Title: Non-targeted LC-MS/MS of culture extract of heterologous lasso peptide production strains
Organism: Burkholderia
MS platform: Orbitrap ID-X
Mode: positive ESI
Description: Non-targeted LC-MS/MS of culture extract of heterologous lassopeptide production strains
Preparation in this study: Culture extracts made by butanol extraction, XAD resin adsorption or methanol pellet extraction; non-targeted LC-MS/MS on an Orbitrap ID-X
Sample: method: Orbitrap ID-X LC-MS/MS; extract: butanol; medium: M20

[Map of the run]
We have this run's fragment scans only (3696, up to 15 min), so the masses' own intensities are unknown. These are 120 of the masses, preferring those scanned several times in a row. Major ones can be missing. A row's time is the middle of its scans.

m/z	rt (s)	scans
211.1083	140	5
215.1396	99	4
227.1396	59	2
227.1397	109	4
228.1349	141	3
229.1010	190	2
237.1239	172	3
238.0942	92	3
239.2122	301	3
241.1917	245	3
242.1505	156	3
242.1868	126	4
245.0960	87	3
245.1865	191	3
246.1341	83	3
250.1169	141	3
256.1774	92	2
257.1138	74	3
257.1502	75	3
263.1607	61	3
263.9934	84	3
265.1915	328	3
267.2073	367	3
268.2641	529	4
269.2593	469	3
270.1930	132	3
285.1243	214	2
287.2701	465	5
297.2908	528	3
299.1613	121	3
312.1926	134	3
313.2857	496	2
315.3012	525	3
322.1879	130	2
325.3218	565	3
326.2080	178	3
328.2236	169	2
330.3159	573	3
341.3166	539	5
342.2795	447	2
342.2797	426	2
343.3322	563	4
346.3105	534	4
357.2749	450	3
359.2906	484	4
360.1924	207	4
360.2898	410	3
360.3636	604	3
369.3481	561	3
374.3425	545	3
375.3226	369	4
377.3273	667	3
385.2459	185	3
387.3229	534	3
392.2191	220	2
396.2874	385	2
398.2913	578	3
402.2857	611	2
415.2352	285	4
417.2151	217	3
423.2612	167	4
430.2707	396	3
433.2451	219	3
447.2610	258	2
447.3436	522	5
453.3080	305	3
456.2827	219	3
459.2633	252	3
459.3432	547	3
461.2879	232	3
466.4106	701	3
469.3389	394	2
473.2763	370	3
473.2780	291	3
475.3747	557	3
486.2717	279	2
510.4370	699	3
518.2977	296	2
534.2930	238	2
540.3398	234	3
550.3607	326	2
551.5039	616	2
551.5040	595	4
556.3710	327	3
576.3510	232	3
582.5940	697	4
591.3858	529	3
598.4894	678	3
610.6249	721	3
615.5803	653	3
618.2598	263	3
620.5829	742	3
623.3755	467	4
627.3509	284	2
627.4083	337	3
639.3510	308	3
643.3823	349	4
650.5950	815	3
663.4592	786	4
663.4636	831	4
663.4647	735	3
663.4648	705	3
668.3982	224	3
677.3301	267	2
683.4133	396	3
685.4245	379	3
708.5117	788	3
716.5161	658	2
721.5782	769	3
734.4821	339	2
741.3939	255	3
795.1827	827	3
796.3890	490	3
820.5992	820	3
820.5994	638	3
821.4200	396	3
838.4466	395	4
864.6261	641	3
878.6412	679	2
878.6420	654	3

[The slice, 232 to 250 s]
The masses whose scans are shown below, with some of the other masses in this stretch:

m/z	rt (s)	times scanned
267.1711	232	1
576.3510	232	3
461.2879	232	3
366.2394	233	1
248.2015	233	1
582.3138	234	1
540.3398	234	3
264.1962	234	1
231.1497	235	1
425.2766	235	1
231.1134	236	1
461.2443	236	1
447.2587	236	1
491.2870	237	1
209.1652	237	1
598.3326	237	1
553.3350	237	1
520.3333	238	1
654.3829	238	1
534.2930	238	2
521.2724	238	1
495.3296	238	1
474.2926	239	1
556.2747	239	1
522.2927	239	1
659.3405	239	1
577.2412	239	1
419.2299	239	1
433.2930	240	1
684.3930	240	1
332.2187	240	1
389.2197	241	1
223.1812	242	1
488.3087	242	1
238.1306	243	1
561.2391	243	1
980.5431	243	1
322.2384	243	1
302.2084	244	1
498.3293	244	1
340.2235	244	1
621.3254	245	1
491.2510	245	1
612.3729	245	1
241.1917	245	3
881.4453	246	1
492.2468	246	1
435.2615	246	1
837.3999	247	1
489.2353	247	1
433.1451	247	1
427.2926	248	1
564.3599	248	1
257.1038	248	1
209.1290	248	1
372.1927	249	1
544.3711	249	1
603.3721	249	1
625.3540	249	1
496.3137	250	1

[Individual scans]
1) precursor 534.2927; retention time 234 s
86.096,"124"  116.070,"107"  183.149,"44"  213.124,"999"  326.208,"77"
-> C26H40N5O7+; most likely C26H39N5O7 as [M+H]+. No structure assigned.
Peak formulas, by exact mass: 326.208 = C16H28N3O4+; 213.124 = C10H17N2O3+; 183.149 = C10H19N2O+; 116.070 = C5H10NO2+; 86.096 = C5H12N+

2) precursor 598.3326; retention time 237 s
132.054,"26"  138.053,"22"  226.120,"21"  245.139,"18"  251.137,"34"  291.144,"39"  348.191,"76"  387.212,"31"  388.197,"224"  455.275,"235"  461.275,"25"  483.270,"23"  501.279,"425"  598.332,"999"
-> C28H45N7NaO6+; most likely C28H45N7O6 as [M+Na]+. No structure assigned. Class: Polypeptides.
Peak formulas, by exact mass: 598.332 = C28H45N7NaO6+ precursor; 501.279 = C23H38N6NaO5+ loss of C5H7NO; 387.212 = C17H28N6NaO3+; 251.137 = C11H20N2NaO3+; 132.054 = C5H7N3Na+

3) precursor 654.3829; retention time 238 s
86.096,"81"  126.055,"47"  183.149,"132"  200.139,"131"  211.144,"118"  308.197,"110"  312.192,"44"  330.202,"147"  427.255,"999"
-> [M+H]+ of C30H51N7O9; a weak lead is CCC(C)C(NC(=O)C(N)CC(N)=O)C(=O)N1CCCC1C(=O)N1CCCC1C(=O)NC(CC(C)C)C(=O)NC(C(=O)O)C(C)O or something close to it. Class: Polypeptides.
Peak formulas, by exact mass: 427.255 = C20H35N4O6+; 330.202 = C15H28N3O5+; 308.197 = C16H26N3O3+; 211.144 = C11H19N2O2+; 200.139 = C9H18N3O2+; 183.149 = C10H19N2O+; 126.055 = C6H8NO2+; 86.096 = C5H12N+

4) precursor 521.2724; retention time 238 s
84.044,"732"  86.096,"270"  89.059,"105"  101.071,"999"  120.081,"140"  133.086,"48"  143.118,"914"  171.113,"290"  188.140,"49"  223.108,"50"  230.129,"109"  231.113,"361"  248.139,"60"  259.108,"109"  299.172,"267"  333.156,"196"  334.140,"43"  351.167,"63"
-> C24H37N6O7+; most likely C24H36N6O7 as [M+H]+. No structure assigned.
Peak formulas, by exact mass: 351.167 = C16H23N4O5+; 334.140 = C16H20N3O5+; 333.156 = C16H21N4O4+; 299.172 = C13H23N4O4+; 259.108 = C14H15N2O3+; 248.139 = C13H18N3O2+; 231.113 = C13H15N2O2+; 230.129 = C13H16N3O+; 223.108 = C11H15N2O3+; 188.140 = C8H18N3O2+; 171.113 = C8H15N2O2+; 143.118 = C7H15N2O+; 120.081 = C8H10N+; 101.071 = C4H9N2O+; 86.096 = C5H12N+; 84.044 = C4H6NO+

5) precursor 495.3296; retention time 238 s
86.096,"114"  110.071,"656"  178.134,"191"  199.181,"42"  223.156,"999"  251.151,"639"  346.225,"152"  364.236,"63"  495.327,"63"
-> C24H43N6O5+; most likely C24H42N6O5 as [M+H]+. No structure assigned.
Peak formulas, by exact mass: 495.327 = C24H43N6O5+ precursor; 346.225 = C18H28N5O2+; 251.151 = C12H19N4O2+; 223.156 = C11H19N4O+; 199.181 = C11H23N2O+; 178.134 = C10H16N3+; 110.071 = C5H8N3+; 86.096 = C5H12N+

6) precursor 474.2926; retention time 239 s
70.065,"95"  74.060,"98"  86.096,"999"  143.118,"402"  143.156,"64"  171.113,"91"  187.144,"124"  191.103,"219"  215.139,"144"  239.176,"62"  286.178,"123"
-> C21H40N5O7+; most likely C21H39N5O7 as [M+H]+. No structure assigned.
Peak formulas, by exact mass: 239.176 = C13H23N2O2+; 215.139 = C10H19N2O3+; 191.103 = C7H15N2O4+; 187.144 = C9H19N2O2+; 171.113 = C8H15N2O2+; 143.118 = C7H15N2O+; 86.096 = C5H12N+; 74.060 = C3H8NO+; 70.065 = C4H8N+

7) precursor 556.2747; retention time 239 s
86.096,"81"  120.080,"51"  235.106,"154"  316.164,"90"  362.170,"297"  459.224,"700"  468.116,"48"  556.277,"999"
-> Appears at about the same time as scan 1, and the two masses fit one molecule, C26H39N5O7, as [M+H]+ there and [M+Na]+ here. So this ion is probably C26H39N5NaO7+.
Peak formulas, by exact mass: 556.277 = C26H39N5NaO7+ precursor; 459.224 = C23H31N4O6+ loss of C3H8NNaO; 235.106 = C10H16N2NaO3+; 120.080 = C8H10N+; 86.096 = C5H12N+
Possible structures for C26H39N5O7 [M+Na]+ (probability): CCC(C)C(NC(=O)C1CCCN1C(=O)C1CCC(=O)N1)C(=O)N1CCCC1C(=O)N1CCCC1C(=O)O (in silico) (0.09); CC(C)CC(NC(=O)C1CCCN1C(=O)C1CCC(=O)N1)C(=O)N1CCCC1C(=O)N1CCCC1C(=O)O (in silico) (0.04); other (0.87)

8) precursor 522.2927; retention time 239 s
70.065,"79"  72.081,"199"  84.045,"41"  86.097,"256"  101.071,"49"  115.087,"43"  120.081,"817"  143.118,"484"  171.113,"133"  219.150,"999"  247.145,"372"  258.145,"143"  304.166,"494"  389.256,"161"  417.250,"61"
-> C25H40N5O7+; most likely C25H39N5O7 as [M+H]+. No structure assigned. Class: Polypeptides.
Peak formulas, by exact mass: 417.250 = C22H33N4O4+; 389.256 = C21H33N4O3+; 304.166 = C16H22N3O3+; 258.145 = C11H20N3O4+; 247.145 = C14H19N2O2+; 219.150 = C13H19N2O+; 171.113 = C8H15N2O2+; 143.118 = C7H15N2O+; 120.081 = C8H10N+; 115.087 = C5H11N2O+; 101.071 = C4H9N2O+; 86.097 = C5H12N+; 84.045 = C4H6NO+; 72.081 = C4H10N+; 70.065 = C4H8N+

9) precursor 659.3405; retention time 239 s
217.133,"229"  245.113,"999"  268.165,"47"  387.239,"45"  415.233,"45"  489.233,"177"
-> Likely CC(NC(=O)C(N)C(C)C)C(=O)N1CCCC1C(=O)NC(Cc1ccccc1)C(=O)N1CCCC1C(=O)NC(CCC(=O)O)C(=O)O or a close isomer (C32H46N6O9, [M+H]+).
Peak formulas, by exact mass: 489.233 = C24H33N4O7+; 268.165 = C13H22N3O3+; 245.113 = C10H17N2O5+; 217.133 = C13H17N2O+

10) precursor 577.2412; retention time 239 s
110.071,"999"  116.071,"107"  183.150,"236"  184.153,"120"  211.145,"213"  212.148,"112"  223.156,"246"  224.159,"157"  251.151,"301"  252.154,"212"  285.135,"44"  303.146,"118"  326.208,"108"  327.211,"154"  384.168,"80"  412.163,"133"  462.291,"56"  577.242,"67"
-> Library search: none. No formula scored well. Fragments with one fitting formula: 116.071 C5H10NO2+, 110.071 C5H8N3+. Possible markers: 110.071 (histidine immonium).

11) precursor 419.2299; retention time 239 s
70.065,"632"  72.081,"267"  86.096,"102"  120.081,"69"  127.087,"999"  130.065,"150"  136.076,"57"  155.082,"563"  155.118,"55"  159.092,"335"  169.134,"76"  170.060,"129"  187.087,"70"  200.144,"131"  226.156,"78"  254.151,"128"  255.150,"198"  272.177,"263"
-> C21H31N4O5+; most likely C21H30N4O5 as [M+H]+. No structure assigned.
Peak formulas, by exact mass: 255.150 = C16H19N2O+; 254.151 = C12H20N3O3+; 200.144 = C14H18N+; 187.087 = C11H11N2O+; 170.060 = C11H8NO+; 169.134 = C9H17N2O+; 159.092 = C10H11N2+; 155.118 = C8H15N2O+; 155.082 = C7H11N2O2+; 136.076 = C8H10NO+; 130.065 = C9H8N+; 127.087 = C6H11N2O+; 120.081 = C8H10N+; 86.096 = C5H12N+; 72.081 = C4H10N+; 70.065 = C4H8N+
Possible structures for C21H30N4O5 [M+H]+ (probability): CC(C)C(NC(=O)C1CCCN1C(=O)CN)C(=O)NC(Cc1ccccc1)C(=O)O (in silico) (0.16); other (0.84)

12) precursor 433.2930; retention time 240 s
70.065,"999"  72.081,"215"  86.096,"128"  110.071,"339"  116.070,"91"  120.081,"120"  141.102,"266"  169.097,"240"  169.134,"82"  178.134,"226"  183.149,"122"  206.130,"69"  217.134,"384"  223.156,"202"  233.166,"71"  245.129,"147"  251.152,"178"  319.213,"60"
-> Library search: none. Formula candidates: C22H37N6O3+, score 0.11. Fragments with one fitting formula: 169.134 C9H17N2O+, 169.097 C8H13N2O2+, 141.102 C7H13N2O+, 120.081 C8H10N+, 116.070 C5H10NO2+, 110.071 C5H8N3+, 86.096 C5H12N+, 72.081 C4H10N+, 70.065 C4H8N+. Possible markers: 110.071 (histidine immonium), 70.065 (proline immonium).

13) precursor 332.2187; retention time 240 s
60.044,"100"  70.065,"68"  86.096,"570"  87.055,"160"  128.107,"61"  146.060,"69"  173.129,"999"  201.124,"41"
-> C15H30N3O5+; most likely C15H29N3O5 as [M+H]+. No structure assigned. Class: Carboxylic acids and derivatives.
Peak formulas, by exact mass: 201.124 = C9H17N2O3+; 173.129 = C8H17N2O2+; 146.060 = C9H8NO+; 128.107 = C7H14NO+; 87.055 = C3H7N2O+; 86.096 = C5H12N+; 70.065 = C4H8N+; 60.044 = C2H6NO+
Possible structures for C15H29N3O5 [M+H]+ (probability): Ser-Ile-Ile, CCC(C)C(NC(=O)C(NC(=O)C(N)CO)C(C)CC)C(=O)O (0.16); Ser-Ile-Leu, CCC(C)C(NC(=O)C(N)CO)C(=O)NC(CC(C)C)C(=O)O (0.10); Ser-Leu-Leu, CC(C)CC(NC(=O)C(CC(C)C)NC(=O)C(N)CO)C(=O)O (0.04); Ser-Leu-Ile, CCC(C)C(NC(=O)C(CC(C)C)NC(=O)C(N)CO)C(=O)O (0.04); other (0.66)

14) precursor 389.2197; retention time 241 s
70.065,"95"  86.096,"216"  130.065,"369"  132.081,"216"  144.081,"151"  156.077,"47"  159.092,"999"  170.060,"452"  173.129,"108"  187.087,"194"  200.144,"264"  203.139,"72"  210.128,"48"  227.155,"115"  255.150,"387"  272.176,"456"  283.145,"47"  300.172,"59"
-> [M+H]+ of C20H28N4O4; a weak lead is CC(C)CC(NC(=O)C(N)Cc1c[nH]c2ccccc12)C(=O)NC(C)C(=O)O or something close to it.
Peak formulas, by exact mass: 300.172 = C17H22N3O2+ loss of C3H7NO2; 283.145 = C17H19N2O2+; 272.176 = C16H22N3O+; 255.150 = C16H19N2O+; 227.155 = C15H19N2+; 210.128 = C15H16N+; 203.139 = C9H19N2O3+; 200.144 = C14H18N+; 187.087 = C11H11N2O+; 173.129 = C8H17N2O2+; 170.060 = C11H8NO+; 159.092 = C10H11N2+; 156.077 = C6H10N3O2+; 144.081 = C10H10N+; 132.081 = C9H10N+; 130.065 = C9H8N+; 86.096 = C5H12N+; 70.065 = C4H8N+
Possible structures for C20H28N4O4 [M+H]+ (probability): CC(C)CC(NC(=O)C(N)Cc1c[nH]c2ccccc12)C(=O)NC(C)C(=O)O (0.32); CCC(C)C(NC(=O)C(N)Cc1c[nH]c2ccccc12)C(=O)NC(C)C(=O)O (0.05); other (0.63)

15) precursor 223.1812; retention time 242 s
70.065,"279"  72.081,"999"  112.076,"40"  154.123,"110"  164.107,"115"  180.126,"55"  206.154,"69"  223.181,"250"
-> C13H23N2O+; most likely C13H22N2O as [M+H]+. No structure assigned.
Peak formulas, by exact mass: 223.181 = C13H23N2O+ precursor; 206.154 = C13H20NO+ loss of NH3; 164.107 = C10H14NO+ loss of C3H9N; 154.123 = C9H16NO+ loss of C4H7N; 112.076 = C6H10NO+; 72.081 = C4H10N+; 70.065 = C4H8N+

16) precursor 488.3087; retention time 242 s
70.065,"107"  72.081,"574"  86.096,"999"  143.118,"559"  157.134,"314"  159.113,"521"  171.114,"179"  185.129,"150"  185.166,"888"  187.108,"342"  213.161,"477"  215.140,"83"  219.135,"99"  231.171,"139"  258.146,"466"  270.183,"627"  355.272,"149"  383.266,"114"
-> C22H42N5O7+; most likely C22H41N5O7 as [M+H]+. No structure assigned.
Peak formulas, by exact mass: 383.266 = C19H35N4O4+; 258.146 = C11H20N3O4+; 231.171 = C11H23N2O3+; 219.135 = C9H19N2O4+; 215.140 = C10H19N2O3+; 187.108 = C8H15N2O3+; 185.166 = C10H21N2O+; 185.129 = C9H17N2O2+; 171.114 = C8H15N2O2+; 159.113 = C7H15N2O2+; 157.134 = C8H17N2O+; 143.118 = C7H15N2O+; 86.096 = C5H12N+; 72.081 = C4H10N+; 70.065 = C4H8N+

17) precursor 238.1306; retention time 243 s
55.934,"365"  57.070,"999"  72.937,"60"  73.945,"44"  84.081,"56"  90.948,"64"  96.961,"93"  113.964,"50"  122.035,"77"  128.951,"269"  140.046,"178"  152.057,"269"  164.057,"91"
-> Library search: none. No formula scored well. Fragments with one fitting formula: 164.057 C6H6N5O+, 140.046 C5H6N3O2+, 84.081 C5H10N+, 57.070 C4H9+.

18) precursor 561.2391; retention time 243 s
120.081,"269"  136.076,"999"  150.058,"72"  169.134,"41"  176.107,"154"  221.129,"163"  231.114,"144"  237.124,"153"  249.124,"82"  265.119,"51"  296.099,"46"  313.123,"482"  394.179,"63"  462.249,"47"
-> C27H37N4O7S+; most likely C27H36N4O7S as [M+H]+. No structure assigned.
Peak formulas, by exact mass: 462.249 = C25H36NO7+ loss of C2HN3S; 394.179 = C19H28N3O4S+; 313.123 = C17H19N3OS+•; 265.119 = C13H17N2O4+; 249.124 = C13H17N2O3+; 237.124 = C12H17N2O3+; 221.129 = C12H17N2O2+; 176.107 = C11H14NO+; 169.134 = C9H17N2O+; 150.058 = C5H12NO2S+; 136.076 = C8H10NO+; 120.081 = C8H10N+
Possible structures for C27H36N4O7S [M+H]+ (probability): CSCCC(NC(=O)C(Cc1ccc(O)cc1)NC(=O)C(NC(=O)C(N)Cc1ccccc1)C(C)O)C(=O)O (in silico) (0.18); other (0.82)

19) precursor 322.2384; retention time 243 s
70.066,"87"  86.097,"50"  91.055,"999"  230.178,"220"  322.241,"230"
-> Ion formula probably C19H32NO3+.
Peak formulas, by exact mass: 322.241 = C19H32NO3+ precursor; 91.055 = C7H7+; 86.097 = C5H12N+; 70.066 = C4H8N+

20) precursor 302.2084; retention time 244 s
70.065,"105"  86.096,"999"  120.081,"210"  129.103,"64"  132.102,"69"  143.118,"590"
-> C14H28N3O4+; most likely C14H27N3O4 as [M+H]+. No structure assigned.
Peak formulas, by exact mass: 143.118 = C7H15N2O+; 132.102 = C6H14NO2+; 129.103 = C6H13N2O+; 120.081 = C8H10N+; 86.096 = C5H12N+; 70.065 = C4H8N+
Possible structures for C14H27N3O4 [M+H]+ (probability): Gly-Ile-Ile, CCC(C)C(NC(=O)C(NC(=O)CN)C(C)CC)C(=O)O (0.17); Gly-Leu-Ile, CCC(C)C(NC(=O)C(CC(C)C)NC(=O)CN)C(=O)O (0.05); Gly-Ile-Leu, CCC(C)C(NC(=O)CN)C(=O)NC(CC(C)C)C(=O)O (0.04); other (0.74)

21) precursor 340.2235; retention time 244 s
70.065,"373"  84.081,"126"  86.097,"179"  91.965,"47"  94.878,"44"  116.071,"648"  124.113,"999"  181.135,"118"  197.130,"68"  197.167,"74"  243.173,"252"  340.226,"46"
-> C17H30N3O4+; most likely C17H29N3O4 as [M+H]+. No structure assigned.
Peak formulas, by exact mass: 340.226 = C17H30N3O4+ precursor; 243.173 = C15H21N3+•; 124.113 = C8H14N+; 116.071 = C5H10NO2+; 86.097 = C5H12N+; 84.081 = C5H10N+; 70.065 = C4H8N+

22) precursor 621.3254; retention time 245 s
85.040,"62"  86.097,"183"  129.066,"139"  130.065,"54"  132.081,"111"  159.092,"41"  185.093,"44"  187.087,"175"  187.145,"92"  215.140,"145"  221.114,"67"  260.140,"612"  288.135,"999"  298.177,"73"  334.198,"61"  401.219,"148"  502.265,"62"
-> C29H45N6O9+; most likely C29H44N6O9 as [M+H]+. No structure assigned.
Peak formulas, by exact mass: 502.265 = C25H36N5O6+; 334.198 = C14H28N3O6+; 298.177 = C14H24N3O4+; 288.135 = C15H18N3O3+; 260.140 = C14H18N3O2+; 215.140 = C10H19N2O3+; 187.145 = C9H19N2O2+; 187.087 = C11H11N2O+; 185.093 = C8H13N2O3+; 159.092 = C10H11N2+; 132.081 = C9H10N+; 130.065 = C9H8N+; 129.066 = C5H9N2O2+; 86.097 = C5H12N+; 85.040 = C3H5N2O+

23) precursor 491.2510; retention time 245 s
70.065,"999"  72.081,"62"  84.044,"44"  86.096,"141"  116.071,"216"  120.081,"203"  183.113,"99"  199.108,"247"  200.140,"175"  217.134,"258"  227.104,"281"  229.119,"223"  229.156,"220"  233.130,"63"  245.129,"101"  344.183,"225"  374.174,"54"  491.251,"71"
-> C24H35N4O7+; most likely C24H34N4O7 as [M+H]+. No structure assigned. Class: Polypeptides.
Peak formulas, by exact mass: 491.251 = C24H35N4O7+ precursor; 245.129 = C14H17N2O2+; 233.130 = C13H17N2O2+; 229.156 = C11H21N2O3+; 229.119 = C10H17N2O4+; 227.104 = C10H15N2O4+; 217.134 = C13H17N2O+; 200.140 = C9H18N3O2+; 199.108 = C9H15N2O3+; 183.113 = C9H15N2O2+; 120.081 = C8H10N+; 116.071 = C5H10NO2+; 86.096 = C5H12N+; 84.044 = C4H6NO+; 72.081 = C4H10N+; 70.065 = C4H8N+
Possible structures for C24H34N4O7 [M+H]+ (probability): CC(C)C(NC(=O)C(CCC(=O)O)NC(=O)C1CCCN1C(=O)C(N)Cc1ccccc1)C(=O)O (in silico) (0.23); other (0.77)

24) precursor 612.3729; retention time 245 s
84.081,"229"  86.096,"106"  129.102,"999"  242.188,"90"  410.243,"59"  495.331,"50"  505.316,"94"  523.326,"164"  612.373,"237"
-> Ion formula probably C28H50N7O8+. This ion alone may not settle the call.
Peak formulas, by exact mass: 612.373 = C28H50N7O8+ precursor; 129.102 = C6H13N2O+; 86.096 = C5H12N+; 84.081 = C5H10N+

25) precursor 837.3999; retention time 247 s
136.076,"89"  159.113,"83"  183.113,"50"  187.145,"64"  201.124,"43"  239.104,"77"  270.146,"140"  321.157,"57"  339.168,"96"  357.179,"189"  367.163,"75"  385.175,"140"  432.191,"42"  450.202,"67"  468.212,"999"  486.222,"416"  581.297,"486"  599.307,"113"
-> Ion formula probably C35H58N8NaO14+. This ion alone may not settle the call.
Peak formulas, by exact mass: 187.145 = C9H19N2O2+; 183.113 = C9H15N2O2+; 159.113 = C7H15N2O2+; 136.076 = C8H10NO+

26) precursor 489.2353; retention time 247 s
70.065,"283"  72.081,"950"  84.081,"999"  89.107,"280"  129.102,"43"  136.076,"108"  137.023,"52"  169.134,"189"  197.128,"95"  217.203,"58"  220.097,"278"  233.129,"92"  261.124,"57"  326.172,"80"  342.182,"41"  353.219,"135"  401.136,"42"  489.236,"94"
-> Likely Cepaciachelin, NCCCCNC(=O)C(CCCCNC(=O)c1cccc(O)c1O)NC(=O)c1cccc(O)c1O (C24H32N4O7, [M+H]+).
Peak formulas, by exact mass: 489.236 = C24H33N4O7+ precursor; 353.219 = C17H29N4O4+; 342.182 = C19H24N3O3+; 326.172 = C15H24N3O5+; 261.124 = C14H17N2O3+; 233.129 = C13H17N2O2+; 220.097 = C12H14NO3+; 217.203 = C10H25N4O+; 197.128 = C10H17N2O2+; 169.134 = C9H17N2O+; 137.023 = C7H5O3+; 136.076 = C8H10NO+; 129.102 = C6H13N2O+; 89.107 = C4H13N2+; 84.081 = C5H10N+; 72.081 = C4H10N+; 70.065 = C4H8N+
Possible structures for C24H32N4O7 [M+H]+ (probability): Cepaciachelin, NCCCCNC(=O)C(CCCCNC(=O)c1cccc(O)c1O)NC(=O)c1cccc(O)c1O (0.71); other (0.29)

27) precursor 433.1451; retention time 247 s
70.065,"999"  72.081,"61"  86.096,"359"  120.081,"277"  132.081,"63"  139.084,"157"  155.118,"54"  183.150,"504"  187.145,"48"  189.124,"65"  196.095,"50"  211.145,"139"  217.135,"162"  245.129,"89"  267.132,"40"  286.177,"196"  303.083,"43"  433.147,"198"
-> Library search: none. Formula candidates: C15H26N2NaO11+, score 0.09. Fragments with one fitting formula: 155.118 C8H15N2O+, 132.081 C9H10N+, 120.081 C8H10N+, 86.096 C5H12N+, 72.081 C4H10N+, 70.065 C4H8N+. Possible markers: 120.081 (phenylalanine immonium), 86.096 (leucine or isoleucine immonium), 70.065 (proline immonium).

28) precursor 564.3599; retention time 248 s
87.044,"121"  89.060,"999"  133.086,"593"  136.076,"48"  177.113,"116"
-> [M+NH4]+ of C24H50O13. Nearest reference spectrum dodecaethylene glycol, OCCOCCOCCOCCOCCOCCOCCOCCOCCOCCOCCOCCO; the fit is partial, so an isomer is as likely.
Peak formulas, by exact mass: 177.113 = C8H17O4+; 133.086 = C6H13O3+; 89.060 = C4H9O2+; 87.044 = C4H7O2+

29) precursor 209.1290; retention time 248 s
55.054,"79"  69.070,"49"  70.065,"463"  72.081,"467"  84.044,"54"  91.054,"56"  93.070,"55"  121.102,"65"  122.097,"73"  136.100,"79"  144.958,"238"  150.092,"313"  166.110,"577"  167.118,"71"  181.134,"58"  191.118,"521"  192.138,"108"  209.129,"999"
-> Composition C11H17N2O2+; not identified further.
Peak formulas, by exact mass: 209.129 = C11H17N2O2+ precursor; 191.118 = C11H15N2O+ loss of H2O; 181.134 = C10H17N2O+ loss of CO; 167.118 = C9H15N2O+ loss of C2H2O; 166.110 = C9H14N2O+•; 150.092 = C9H12NO+ loss of C2H5NO; 136.100 = C8H12N2+•; 122.097 = C8H12N+ loss of C3H5NO2; 121.102 = C9H13+ loss of C2H4N2O2; 93.070 = C7H9+; 91.054 = C7H7+; 84.044 = C4H6NO+; 72.081 = C4H10N+; 70.065 = C4H8N+; 69.070 = C5H9+; 55.054 = C4H7+

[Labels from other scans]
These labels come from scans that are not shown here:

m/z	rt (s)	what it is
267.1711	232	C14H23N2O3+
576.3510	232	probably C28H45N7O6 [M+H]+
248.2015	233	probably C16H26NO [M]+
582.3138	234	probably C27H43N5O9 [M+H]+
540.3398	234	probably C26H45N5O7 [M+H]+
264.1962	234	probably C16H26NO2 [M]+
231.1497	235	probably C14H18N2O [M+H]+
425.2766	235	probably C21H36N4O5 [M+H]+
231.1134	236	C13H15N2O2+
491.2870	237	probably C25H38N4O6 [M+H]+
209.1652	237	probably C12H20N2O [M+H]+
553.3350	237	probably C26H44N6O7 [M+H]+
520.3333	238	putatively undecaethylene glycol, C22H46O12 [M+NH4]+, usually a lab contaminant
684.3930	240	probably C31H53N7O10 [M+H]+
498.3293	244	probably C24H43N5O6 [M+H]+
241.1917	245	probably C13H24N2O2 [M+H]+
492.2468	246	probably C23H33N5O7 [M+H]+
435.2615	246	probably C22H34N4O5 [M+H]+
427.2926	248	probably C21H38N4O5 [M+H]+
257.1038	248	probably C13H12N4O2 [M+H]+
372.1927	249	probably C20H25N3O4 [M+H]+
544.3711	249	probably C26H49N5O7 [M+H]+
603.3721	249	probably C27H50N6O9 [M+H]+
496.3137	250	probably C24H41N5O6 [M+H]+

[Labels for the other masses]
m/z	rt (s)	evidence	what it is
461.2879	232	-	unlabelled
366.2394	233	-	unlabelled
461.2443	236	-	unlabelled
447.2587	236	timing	probably [M+Na]+ of the molecule that gives 425.2766 (C21H36N4O5)
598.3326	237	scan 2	probably C28H45N7O6 [M+Na]+
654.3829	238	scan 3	tentatively CCC(C)C(NC(=O)C(N)CC(N)=O)C(=O)N1CCCC1C(=O)N1CCCC1C(=O)NC(CC(C)C)C(=O)NC(C(=O)O)C(C)O or an isomer, C30H51N7O9 [M+H]+
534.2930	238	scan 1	probably C26H39N5O7 [M+H]+
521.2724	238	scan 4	probably C24H36N6O7 [M+H]+
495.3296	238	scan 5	probably C24H42N6O5 [M+H]+
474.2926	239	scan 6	probably C21H39N5O7 [M+H]+
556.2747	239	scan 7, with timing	probably [M+Na]+ of the molecule that gives 534.2930 (C26H39N5O7)
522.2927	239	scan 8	probably C25H39N5O7 [M+H]+
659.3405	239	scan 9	likely CC(NC(=O)C(N)C(C)C)C(=O)N1CCCC1C(=O)NC(Cc1ccccc1)C(=O)N1CCCC1C(=O)NC(CCC(=O)O)C(=O)O or an isomer, C32H46N6O9 [M+H]+
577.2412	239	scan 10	unlabelled
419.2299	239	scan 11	probably C21H30N4O5 [M+H]+
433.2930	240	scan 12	unlabelled
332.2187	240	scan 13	probably C15H29N3O5 [M+H]+
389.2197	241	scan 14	tentatively CC(C)CC(NC(=O)C(N)Cc1c[nH]c2ccccc12)C(=O)NC(C)C(=O)O or an isomer, C20H28N4O4 [M+H]+
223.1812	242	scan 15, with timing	probably [M+H-H2O]+ of the molecule that gives 241.1917 (C13H24N2O2)
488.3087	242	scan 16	probably C22H41N5O7 [M+H]+
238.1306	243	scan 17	unlabelled
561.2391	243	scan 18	probably C27H36N4O7S [M+H]+
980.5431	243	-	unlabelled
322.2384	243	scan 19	tentatively C19H32NO3+
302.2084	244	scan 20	probably C14H27N3O4 [M+H]+
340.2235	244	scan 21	probably C17H29N3O4 [M+H]+
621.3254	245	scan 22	probably C29H44N6O9 [M+H]+
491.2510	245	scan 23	probably C24H34N4O7 [M+H]+
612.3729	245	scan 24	tentatively C28H50N7O8+
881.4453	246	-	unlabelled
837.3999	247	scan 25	tentatively C35H58N8NaO14+
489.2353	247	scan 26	likely Cepaciachelin, C24H32N4O7 [M+H]+
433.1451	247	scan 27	unlabelled
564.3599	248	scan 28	tentatively dodecaethylene glycol or an isomer, C24H50O13 [M+NH4]+, usually a lab contaminant
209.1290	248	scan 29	C11H17N2O2+
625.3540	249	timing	probably [M+Na]+ of the molecule that gives 603.3721 (C27H50N6O9)

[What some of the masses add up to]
- At 235 s, 2 masses probably come from one molecule, C21H36N4O5: 425.2766 [M+H]+ and 447.2587 [M+Na]+.
- At 238 s, 2 masses probably come from one molecule, C26H39N5O7: 534.2930 [M+H]+ and 556.2747 [M+Na]+.
- At 245 s, 2 masses probably come from one molecule, C13H24N2O2: 241.1917 [M+H]+ and 223.1812 [M+H-H2O]+.
- At 249 s, 2 masses probably come from one molecule, C27H50N6O9: 603.3721 [M+H]+ and 625.3540 [M+Na]+.